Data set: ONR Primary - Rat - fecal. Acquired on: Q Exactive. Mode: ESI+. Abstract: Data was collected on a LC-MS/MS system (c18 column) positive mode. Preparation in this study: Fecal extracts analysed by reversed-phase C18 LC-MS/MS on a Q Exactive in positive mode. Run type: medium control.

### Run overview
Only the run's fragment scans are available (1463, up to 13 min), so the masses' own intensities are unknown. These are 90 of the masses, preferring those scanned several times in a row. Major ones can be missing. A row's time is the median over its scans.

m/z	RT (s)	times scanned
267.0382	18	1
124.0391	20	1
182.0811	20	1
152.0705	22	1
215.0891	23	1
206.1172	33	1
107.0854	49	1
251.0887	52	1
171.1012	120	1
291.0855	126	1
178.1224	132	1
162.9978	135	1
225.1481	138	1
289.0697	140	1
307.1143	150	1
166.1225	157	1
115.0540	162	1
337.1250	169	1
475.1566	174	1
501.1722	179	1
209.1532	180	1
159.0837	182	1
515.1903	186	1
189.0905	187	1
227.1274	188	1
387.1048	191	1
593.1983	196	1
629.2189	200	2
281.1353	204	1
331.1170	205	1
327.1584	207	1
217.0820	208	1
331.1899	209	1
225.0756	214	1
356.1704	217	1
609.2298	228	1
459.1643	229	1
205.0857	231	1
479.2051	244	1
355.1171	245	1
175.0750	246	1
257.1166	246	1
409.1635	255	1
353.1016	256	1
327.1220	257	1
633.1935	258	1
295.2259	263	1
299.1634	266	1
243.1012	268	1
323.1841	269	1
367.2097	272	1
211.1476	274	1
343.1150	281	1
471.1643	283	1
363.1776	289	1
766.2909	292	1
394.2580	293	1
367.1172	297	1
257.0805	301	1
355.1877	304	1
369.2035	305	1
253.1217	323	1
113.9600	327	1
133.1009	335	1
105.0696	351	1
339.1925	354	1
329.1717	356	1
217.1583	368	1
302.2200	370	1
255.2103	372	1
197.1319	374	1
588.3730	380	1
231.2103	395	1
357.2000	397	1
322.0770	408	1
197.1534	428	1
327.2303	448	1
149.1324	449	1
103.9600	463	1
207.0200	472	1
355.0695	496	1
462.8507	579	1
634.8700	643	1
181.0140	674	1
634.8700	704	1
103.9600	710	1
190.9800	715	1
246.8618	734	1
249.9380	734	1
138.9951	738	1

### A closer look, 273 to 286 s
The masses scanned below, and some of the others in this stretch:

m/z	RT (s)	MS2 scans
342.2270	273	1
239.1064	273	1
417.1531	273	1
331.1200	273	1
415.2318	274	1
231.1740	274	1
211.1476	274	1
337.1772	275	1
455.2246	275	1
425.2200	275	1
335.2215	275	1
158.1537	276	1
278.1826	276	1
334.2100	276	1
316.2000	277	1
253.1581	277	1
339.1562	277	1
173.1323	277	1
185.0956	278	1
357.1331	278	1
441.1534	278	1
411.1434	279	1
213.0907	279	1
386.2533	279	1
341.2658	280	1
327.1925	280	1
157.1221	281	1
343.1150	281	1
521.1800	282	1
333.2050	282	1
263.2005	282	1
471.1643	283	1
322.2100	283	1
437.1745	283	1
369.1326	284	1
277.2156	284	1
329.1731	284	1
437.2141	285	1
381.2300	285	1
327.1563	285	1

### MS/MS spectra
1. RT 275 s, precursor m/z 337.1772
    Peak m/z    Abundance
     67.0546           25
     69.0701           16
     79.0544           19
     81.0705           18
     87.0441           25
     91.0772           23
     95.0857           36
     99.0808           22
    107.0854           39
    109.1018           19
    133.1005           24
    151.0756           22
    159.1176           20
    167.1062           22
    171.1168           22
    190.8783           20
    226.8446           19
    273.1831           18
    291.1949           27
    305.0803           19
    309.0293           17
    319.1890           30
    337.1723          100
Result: Best ion formula, uncertain: C20H26NaO3+. This scan alone may not settle the call. (p = 0.84).
Peaks: 171.1168 = C13H15+ | 167.1062 = C10H15O2+ | 159.1176 = C12H15+ | 151.0756 = C9H11O2+ | 133.1005 = C10H13+ | 109.1018 = C8H13+ | 107.0854 = C8H11+ | 99.0808 = C6H11O+ | 95.0857 = C7H11+ | 87.0441 = C4H7O2+ | 81.0705 = C6H9+ | 79.0544 = C6H7+ | 69.0701 = C5H9+ | 67.0546 = C5H7+

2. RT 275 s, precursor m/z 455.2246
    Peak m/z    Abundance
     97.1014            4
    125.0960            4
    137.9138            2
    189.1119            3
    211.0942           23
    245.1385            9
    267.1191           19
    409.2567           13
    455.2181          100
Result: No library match. No confident formula. Low-mass fragments fit 125.0960 C8H13O+, 97.1014 C7H13+.

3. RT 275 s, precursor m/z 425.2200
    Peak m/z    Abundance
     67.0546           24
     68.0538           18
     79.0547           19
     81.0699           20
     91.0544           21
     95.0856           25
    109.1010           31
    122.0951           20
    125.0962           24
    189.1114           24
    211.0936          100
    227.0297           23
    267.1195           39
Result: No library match. No confident formula. Low-mass fragments fit 125.0962 C8H13O+, 109.1010 C8H13+, 95.0856 C7H11+, 91.0544 C7H7+, 81.0699 C6H9+, 79.0547 C6H7+, 67.0546 C5H7+. Possible markers: 91.0544 (benzyl or tropylium).

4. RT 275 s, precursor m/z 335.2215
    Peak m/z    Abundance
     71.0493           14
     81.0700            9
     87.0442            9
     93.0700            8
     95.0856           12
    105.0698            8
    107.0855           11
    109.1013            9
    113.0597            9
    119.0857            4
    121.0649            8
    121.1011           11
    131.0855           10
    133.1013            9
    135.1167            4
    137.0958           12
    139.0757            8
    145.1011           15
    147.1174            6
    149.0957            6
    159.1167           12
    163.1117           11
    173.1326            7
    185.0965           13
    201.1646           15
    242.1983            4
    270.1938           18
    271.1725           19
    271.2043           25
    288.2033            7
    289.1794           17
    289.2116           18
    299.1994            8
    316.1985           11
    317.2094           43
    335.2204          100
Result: Likely formula C20H30O4 ([M+H]+, ion C20H31O4+). (p = 0.84).
Ranked candidates for C20H30O4 [M+H]+: 8% CC1(C(=O)O)CCCC2(C)C3CCC4CC3(CCC12)CC4C(=O)O | 4% C=CC1(C)CC(O)C2(CCC3C(C)(C(=O)O)CCCC3(C)C2=O)C1 | 88% none of these
Peaks: 335.2204 = C20H31O4+ (precursor) | 289.1794 = C18H25O3+ (C2H6O lost) | 201.1646 = C15H21+ | 173.1326 = C13H17+ | 163.1117 = C11H15O+ | 159.1167 = C12H15+ | 149.0957 = C10H13O+ | 147.1174 = C11H15+ | 145.1011 = C11H13+ | 139.0757 = C8H11O2+ | 137.0958 = C9H13O+ | 135.1167 = C10H15+ | 133.1013 = C10H13+ | 131.0855 = C10H11+ | 121.1011 = C9H13+ | 121.0649 = C8H9O+ | 119.0857 = C9H11+ | 113.0597 = C6H9O2+ | 109.1013 = C8H13+ | 107.0855 = C8H11+ | 105.0698 = C8H9+ | 95.0856 = C7H11+ | 93.0700 = C7H9+ | 87.0442 = C4H7O2+ | 81.0700 = C6H9+ | 71.0493 = C4H7O+

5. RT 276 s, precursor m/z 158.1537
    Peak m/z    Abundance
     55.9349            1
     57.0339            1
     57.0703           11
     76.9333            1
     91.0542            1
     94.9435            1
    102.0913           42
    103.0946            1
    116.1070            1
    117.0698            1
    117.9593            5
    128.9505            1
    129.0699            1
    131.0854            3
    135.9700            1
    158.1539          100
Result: Likely formula C9H19NO ([M+H]+, ion C9H20NO+). This scan alone may not settle the call. (p = 0.87).
Peaks: 158.1539 = C9H20NO+ (precursor) | 102.0913 = C5H12NO+ (C4H8 lost) | 57.0703 = C4H9+

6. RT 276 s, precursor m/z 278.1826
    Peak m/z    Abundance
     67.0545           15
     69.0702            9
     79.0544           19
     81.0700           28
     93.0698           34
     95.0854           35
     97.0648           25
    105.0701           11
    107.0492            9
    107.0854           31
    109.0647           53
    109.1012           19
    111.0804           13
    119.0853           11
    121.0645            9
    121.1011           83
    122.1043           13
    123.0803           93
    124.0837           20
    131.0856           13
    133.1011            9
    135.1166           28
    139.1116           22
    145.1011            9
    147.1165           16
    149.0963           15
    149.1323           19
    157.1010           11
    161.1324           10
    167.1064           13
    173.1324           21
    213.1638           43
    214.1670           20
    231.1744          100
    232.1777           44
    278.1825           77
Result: Best ion formula, uncertain: C17H25O3+. What was isolated is the M+1 isotope of that ion. (p = 0.62)

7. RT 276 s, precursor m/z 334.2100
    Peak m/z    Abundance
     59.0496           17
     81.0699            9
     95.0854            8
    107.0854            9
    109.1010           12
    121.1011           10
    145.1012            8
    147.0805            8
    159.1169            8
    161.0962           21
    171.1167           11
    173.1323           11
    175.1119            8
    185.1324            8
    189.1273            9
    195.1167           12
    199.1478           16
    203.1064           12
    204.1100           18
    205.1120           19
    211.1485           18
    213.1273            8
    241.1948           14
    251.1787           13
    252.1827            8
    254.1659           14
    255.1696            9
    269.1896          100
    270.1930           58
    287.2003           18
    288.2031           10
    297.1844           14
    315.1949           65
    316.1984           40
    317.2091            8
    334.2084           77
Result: Best ion formula, uncertain: C20H29O4+. What was isolated is the M+1 isotope of that ion. (p = 0.60)

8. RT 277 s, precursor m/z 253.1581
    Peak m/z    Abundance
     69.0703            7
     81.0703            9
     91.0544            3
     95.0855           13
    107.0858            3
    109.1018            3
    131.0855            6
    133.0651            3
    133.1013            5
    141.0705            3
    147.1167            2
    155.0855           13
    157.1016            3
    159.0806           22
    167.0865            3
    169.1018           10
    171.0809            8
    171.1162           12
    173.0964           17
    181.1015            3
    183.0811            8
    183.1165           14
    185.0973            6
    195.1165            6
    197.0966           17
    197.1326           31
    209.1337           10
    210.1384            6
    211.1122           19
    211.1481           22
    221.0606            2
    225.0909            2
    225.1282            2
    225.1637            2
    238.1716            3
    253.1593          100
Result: The ion is C18H21O+. (p = 1.00).
Peaks: 253.1593 = C18H21O+ (precursor) | 225.1637 = C17H21+ (CO lost) | 225.1282 = C16H17O+ (C2H4 lost) | 211.1481 = C16H19+ (C2H2O lost) | 211.1122 = C15H15O+ (C3H6 lost) | 197.1326 = C15H17+ (C3H4O lost) | 197.0966 = C14H13O+ (C4H8 lost) | 195.1165 = C15H15+ (C3H6O lost) | 183.1165 = C14H15+ (C4H6O lost) | 183.0811 = C13H11O+ (C5H10 lost) | 181.1015 = C14H13+ (C4H8O lost) | 173.0964 = C12H13O+ (C6H8 lost) | 171.1162 = C13H15+ (C5H6O lost) | 171.0809 = C12H11O+ (C6H10 lost) | 169.1018 = C13H13+ (C5H8O lost) | 159.0806 = C11H11O+ (C7H10 lost) | 157.1016 = C12H13+ (C6H8O lost) | 155.0855 = C12H11+ (C6H10O lost) | 147.1167 = C11H15+ | 141.0705 = C11H9+ | 133.1013 = C10H13+ | 133.0651 = C9H9O+ | 131.0855 = C10H11+ | 109.1018 = C8H13+ | 107.0858 = C8H11+ | 95.0855 = C7H11+ | 91.0544 = C7H7+ | 81.0703 = C6H9+ | 69.0703 = C5H9+

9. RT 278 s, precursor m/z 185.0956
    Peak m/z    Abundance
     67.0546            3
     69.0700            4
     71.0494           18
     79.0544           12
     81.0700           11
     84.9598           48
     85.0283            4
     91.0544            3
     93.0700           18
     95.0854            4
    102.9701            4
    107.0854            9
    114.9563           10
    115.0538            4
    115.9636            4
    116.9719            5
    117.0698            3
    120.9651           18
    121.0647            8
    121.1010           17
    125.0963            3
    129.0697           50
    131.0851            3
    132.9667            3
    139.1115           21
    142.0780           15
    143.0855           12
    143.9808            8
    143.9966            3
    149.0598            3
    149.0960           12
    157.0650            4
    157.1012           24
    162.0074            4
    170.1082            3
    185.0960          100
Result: The ion is C13H13O+. (p = 0.97).
Peaks: 185.0960 = C13H13O+ (precursor) | 157.1012 = C12H13+ (CO lost) | 157.0650 = C11H9O+ (C2H4 lost) | 143.0855 = C11H11+ (C2H2O lost) | 142.0780 = C11H10+• | 131.0851 = C10H11+ (C3H2O lost) | 129.0697 = C10H9+ (C3H4O lost) | 121.0647 = C8H9O+ (C5H4 lost) | 117.0698 = C9H9+ (C4H4O lost) | 115.0538 = C9H7+ (C4H6O lost) | 93.0700 = C7H9+ (C6H4O lost) | 91.0544 = C7H7+ (C6H6O lost) | 81.0700 = C6H9+ | 79.0544 = C6H7+ | 71.0494 = C4H7O+ | 69.0700 = C5H9+ | 67.0546 = C5H7+

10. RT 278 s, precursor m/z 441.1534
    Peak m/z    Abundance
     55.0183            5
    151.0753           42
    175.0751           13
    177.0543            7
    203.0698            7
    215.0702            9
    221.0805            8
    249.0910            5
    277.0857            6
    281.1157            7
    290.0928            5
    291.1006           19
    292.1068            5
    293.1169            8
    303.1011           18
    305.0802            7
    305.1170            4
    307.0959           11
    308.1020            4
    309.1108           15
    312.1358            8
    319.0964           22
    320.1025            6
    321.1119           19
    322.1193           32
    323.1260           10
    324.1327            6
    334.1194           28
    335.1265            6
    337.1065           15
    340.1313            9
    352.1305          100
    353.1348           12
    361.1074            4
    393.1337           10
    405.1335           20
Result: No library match. Formula candidates: C21H27N2NaO5P+ 0.08. Mass differences fit 2 H2O to 405.1335, C5H8O4 to 309.1108. Low-mass fragments fit 151.0753 C9H11O2+, 55.0183 C3H3O+.

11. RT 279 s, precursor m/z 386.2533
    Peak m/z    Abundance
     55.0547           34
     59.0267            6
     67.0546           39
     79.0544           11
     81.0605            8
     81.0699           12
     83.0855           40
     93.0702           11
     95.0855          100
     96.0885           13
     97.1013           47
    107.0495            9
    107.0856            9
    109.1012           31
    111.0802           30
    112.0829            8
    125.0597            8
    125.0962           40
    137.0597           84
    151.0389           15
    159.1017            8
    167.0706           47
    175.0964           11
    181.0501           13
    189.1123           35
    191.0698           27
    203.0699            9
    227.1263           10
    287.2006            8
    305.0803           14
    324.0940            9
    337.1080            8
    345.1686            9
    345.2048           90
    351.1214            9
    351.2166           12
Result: Best ion formula, uncertain: C20H36NO6+. (p = 0.61).
Peaks: 351.2166 = C20H31O5+ (H2O + NH3 lost) | 287.2006 = C19H27O2+ | 203.0699 = C12H11O3+ | 191.0698 = C11H11O3+ | 189.1123 = C9H17O4+ | 181.0501 = C9H9O4+ | 175.0964 = C8H15O4+ | 167.0706 = C9H11O3+ | 159.1017 = C8H15O3+ | 151.0389 = C8H7O3+ | 137.0597 = C8H9O2+ | 125.0962 = C8H13O+ | 125.0597 = C7H9O2+ | 111.0802 = C7H11O+ | 109.1012 = C8H13+ | 107.0856 = C8H11+ | 107.0495 = C7H7O+ | 97.1013 = C7H13+ | 95.0855 = C7H11+ | 93.0702 = C7H9+ | 83.0855 = C6H11+ | 81.0699 = C6H9+ | 79.0544 = C6H7+ | 67.0546 = C5H7+ | 55.0547 = C4H7+

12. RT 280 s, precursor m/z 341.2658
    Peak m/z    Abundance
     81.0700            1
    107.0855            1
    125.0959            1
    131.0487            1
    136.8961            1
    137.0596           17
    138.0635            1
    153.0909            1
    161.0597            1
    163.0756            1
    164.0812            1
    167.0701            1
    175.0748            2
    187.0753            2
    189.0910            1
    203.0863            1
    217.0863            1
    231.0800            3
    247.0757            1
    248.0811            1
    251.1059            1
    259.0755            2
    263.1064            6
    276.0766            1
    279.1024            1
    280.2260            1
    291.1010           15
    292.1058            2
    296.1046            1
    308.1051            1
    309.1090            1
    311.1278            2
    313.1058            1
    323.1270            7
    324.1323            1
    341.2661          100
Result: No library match. No confident formula. Low-mass fragments fit 137.0596 C8H9O2+, 125.0959 C8H13O+.

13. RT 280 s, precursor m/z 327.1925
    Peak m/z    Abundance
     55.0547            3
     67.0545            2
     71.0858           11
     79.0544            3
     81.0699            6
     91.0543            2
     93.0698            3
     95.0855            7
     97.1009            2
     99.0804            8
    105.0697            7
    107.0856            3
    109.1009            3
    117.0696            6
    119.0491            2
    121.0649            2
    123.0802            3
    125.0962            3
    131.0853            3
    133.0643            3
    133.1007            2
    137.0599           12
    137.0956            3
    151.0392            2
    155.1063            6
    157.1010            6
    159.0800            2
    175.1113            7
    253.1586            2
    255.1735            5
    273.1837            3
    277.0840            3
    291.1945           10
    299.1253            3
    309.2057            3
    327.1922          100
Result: The ion is C19H28NaO3+. Another ion of the same compound would help confirm this. (p = 0.94).
Peaks: 327.1922 = C19H28NaO3+ (precursor) | 291.1945 = C18H27O3+ (CHNa lost) | 255.1735 = C18H23O+ | 253.1586 = C18H21O+ | 175.1113 = C12H15O+ | 159.0800 = C11H11O+ | 157.1010 = C12H13+ | 155.1063 = C9H15O2+ | 151.0392 = C8H7O3+ | 137.0956 = C9H13O+ | 137.0599 = C8H9O2+ | 133.1007 = C10H13+ | 133.0643 = C9H9O+ | 131.0853 = C10H11+ | 125.0962 = C8H13O+ | 123.0802 = C8H11O+ | 121.0649 = C8H9O+ | 119.0491 = C8H7O+ | 117.0696 = C9H9+ | 109.1009 = C8H13+ | 107.0856 = C8H11+ | 105.0697 = C8H9+ | 99.0804 = C6H11O+ | 97.1009 = C7H13+ | 95.0855 = C7H11+ | 93.0698 = C7H9+ | 91.0543 = C7H7+ | 81.0699 = C6H9+ | 79.0544 = C6H7+ | 71.0858 = C5H11+ | 67.0545 = C5H7+ | 55.0547 = C4H7+

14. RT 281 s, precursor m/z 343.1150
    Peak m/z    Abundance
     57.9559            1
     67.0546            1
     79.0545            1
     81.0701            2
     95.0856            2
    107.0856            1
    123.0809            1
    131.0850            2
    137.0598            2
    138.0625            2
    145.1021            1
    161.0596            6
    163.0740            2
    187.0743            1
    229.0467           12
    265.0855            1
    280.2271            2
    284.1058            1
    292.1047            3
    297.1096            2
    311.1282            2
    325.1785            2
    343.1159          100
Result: Tentatively mycophenolic acid, COc1c(C)c2c(c(O)c1CC=C(C)CCC(=O)O)C(=O)OC2 or a related isomer (C17H20O6, [M+Na]+). (p = 0.60).
Ranked candidates for C17H20O6 [M+Na]+: 39% mycophenolic acid, COc1c(C)c2c(c(O)c1CC=C(C)CCC(=O)O)C(=O)OC2 | 4% COc1c(C)c2c(c(O)c1CC=CCCCC(=O)O)C(=O)OC2 | 4% CC(=CCc1c(O)c2c(c(C)c1CO)COC2=O)CCC(=O)O | 4% COc1c(C)c2c(c(O)c1CCC(C)=CCC(=O)O)C(=O)OC2 | 49% none of these
Peaks: 343.1159 = C17H20NaO6+ (precursor) | 297.1096 = C16H18NaO4+ (CH2O2 lost) | 265.0855 = C17H13O3+ | 229.0467 = C11H10NaO4+ | 161.0596 = C10H9O2+ | 145.1021 = C11H13+ | 137.0598 = C8H9O2+ | 131.0850 = C10H11+ | 123.0809 = C8H11O+ | 107.0856 = C8H11+ | 95.0856 = C7H11+ | 81.0701 = C6H9+ | 79.0545 = C6H7+ | 67.0546 = C5H7+

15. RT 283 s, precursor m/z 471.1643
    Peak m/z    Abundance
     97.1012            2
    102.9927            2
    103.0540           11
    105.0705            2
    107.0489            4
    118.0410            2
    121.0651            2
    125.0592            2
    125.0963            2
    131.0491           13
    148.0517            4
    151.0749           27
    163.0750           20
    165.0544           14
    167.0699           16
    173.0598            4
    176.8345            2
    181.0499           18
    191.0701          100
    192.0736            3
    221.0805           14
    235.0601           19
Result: Best ion formula, uncertain: C25H27O9+. (p = 0.51).
Peaks: 235.0601 = C12H11O5+ | 221.0805 = C12H13O4+ | 191.0701 = C11H11O3+ | 181.0499 = C9H9O4+ | 167.0699 = C9H11O3+ | 165.0544 = C9H9O3+ | 163.0750 = C10H11O2+ | 151.0749 = C9H11O2+ | 131.0491 = C9H7O+ | 107.0489 = C7H7O+ | 103.0540 = C8H7+

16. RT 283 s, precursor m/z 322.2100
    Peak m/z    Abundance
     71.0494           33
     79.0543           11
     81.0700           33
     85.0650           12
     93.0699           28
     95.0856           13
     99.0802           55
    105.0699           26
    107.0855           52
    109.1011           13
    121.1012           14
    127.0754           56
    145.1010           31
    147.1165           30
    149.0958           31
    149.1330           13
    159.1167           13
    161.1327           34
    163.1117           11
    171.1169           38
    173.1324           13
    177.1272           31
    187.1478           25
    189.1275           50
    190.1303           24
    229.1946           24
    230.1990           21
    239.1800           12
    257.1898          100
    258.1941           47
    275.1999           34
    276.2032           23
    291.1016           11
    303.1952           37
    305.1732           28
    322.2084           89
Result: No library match. No confident formula. Low-mass fragments fit 149.1330 C11H17+, 127.0754 C7H11O2+, 121.1012 C9H13+, 109.1011 C8H13+, 107.0855 C8H11+, 105.0699 C8H9+, 99.0802 C6H11O+, 95.0856 C7H11+, 93.0699 C7H9+, 85.0650 C5H9O+, 81.0700 C6H9+, 79.0543 C6H7+, 71.0494 C4H7O+.

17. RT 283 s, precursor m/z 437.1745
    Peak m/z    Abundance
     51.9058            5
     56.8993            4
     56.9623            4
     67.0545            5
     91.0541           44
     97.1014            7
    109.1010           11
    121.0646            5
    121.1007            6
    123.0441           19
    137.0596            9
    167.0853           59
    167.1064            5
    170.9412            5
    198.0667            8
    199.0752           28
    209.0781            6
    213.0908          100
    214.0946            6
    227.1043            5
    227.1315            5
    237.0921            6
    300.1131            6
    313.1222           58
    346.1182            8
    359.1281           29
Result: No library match. No confident formula. Mass differences fit C6H6 to 359.1281. Low-mass fragments fit 123.0441 C7H7O2+, 121.1007 C9H13+, 121.0646 C8H9O+, 109.1010 C8H13+, 97.1014 C7H13+, 91.0541 C7H7+, 67.0545 C5H7+. Possible markers: 91.0541 (benzyl or tropylium).

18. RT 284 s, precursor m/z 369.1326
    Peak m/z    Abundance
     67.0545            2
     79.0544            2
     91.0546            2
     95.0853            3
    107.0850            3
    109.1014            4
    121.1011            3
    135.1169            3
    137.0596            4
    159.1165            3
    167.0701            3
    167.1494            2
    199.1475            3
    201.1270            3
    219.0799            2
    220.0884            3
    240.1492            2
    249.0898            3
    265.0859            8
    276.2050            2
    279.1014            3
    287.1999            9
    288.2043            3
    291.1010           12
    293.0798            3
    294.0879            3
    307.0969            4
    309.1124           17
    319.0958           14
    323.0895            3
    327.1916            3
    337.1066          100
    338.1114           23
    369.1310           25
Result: The ion is C21H21O6+. (p = 1.00).
Peaks: 369.1310 = C21H21O6+ (precursor) | 337.1066 = C20H17O5+ (CH4O lost) | 319.0958 = C20H15O4+ | 309.1124 = C19H17O4+ (C2H4O2 lost) | 307.0969 = C19H15O4+ (C2H6O2 lost) | 291.1010 = C19H15O3+ (C2H6O3 lost) | 265.0859 = C17H13O3+

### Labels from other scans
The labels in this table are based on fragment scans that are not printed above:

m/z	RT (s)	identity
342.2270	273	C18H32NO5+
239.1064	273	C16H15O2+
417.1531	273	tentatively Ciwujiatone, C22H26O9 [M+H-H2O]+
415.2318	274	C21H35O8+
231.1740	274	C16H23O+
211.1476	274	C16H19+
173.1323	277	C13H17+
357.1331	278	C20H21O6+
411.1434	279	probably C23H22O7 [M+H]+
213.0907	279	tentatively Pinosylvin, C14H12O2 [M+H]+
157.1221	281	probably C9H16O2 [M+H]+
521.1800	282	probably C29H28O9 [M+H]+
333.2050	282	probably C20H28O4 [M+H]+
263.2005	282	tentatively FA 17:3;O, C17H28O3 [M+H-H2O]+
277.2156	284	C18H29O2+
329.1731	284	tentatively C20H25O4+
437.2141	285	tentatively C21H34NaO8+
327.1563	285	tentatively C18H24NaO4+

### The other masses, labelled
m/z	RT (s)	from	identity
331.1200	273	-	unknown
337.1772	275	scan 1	tentatively C20H26NaO3+
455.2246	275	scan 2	unknown
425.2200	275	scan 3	unknown
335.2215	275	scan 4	probably C20H30O4 [M+H]+
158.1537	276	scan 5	probably C9H19NO [M+H]+
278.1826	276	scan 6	perhaps an isotope peak of C17H25O3+
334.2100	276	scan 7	perhaps an isotope peak of C20H29O4+
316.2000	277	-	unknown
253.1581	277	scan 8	C18H21O+
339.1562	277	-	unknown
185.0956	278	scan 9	C13H13O+
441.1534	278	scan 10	unknown
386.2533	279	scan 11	tentatively C20H36NO6+
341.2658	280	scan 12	unknown
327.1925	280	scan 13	probably C19H28NaO3+
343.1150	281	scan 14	tentatively mycophenolic acid or an isomer, C17H20O6 [M+Na]+
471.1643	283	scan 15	tentatively C25H27O9+
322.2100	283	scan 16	unknown
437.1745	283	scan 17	unknown
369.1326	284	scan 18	C21H21O6+
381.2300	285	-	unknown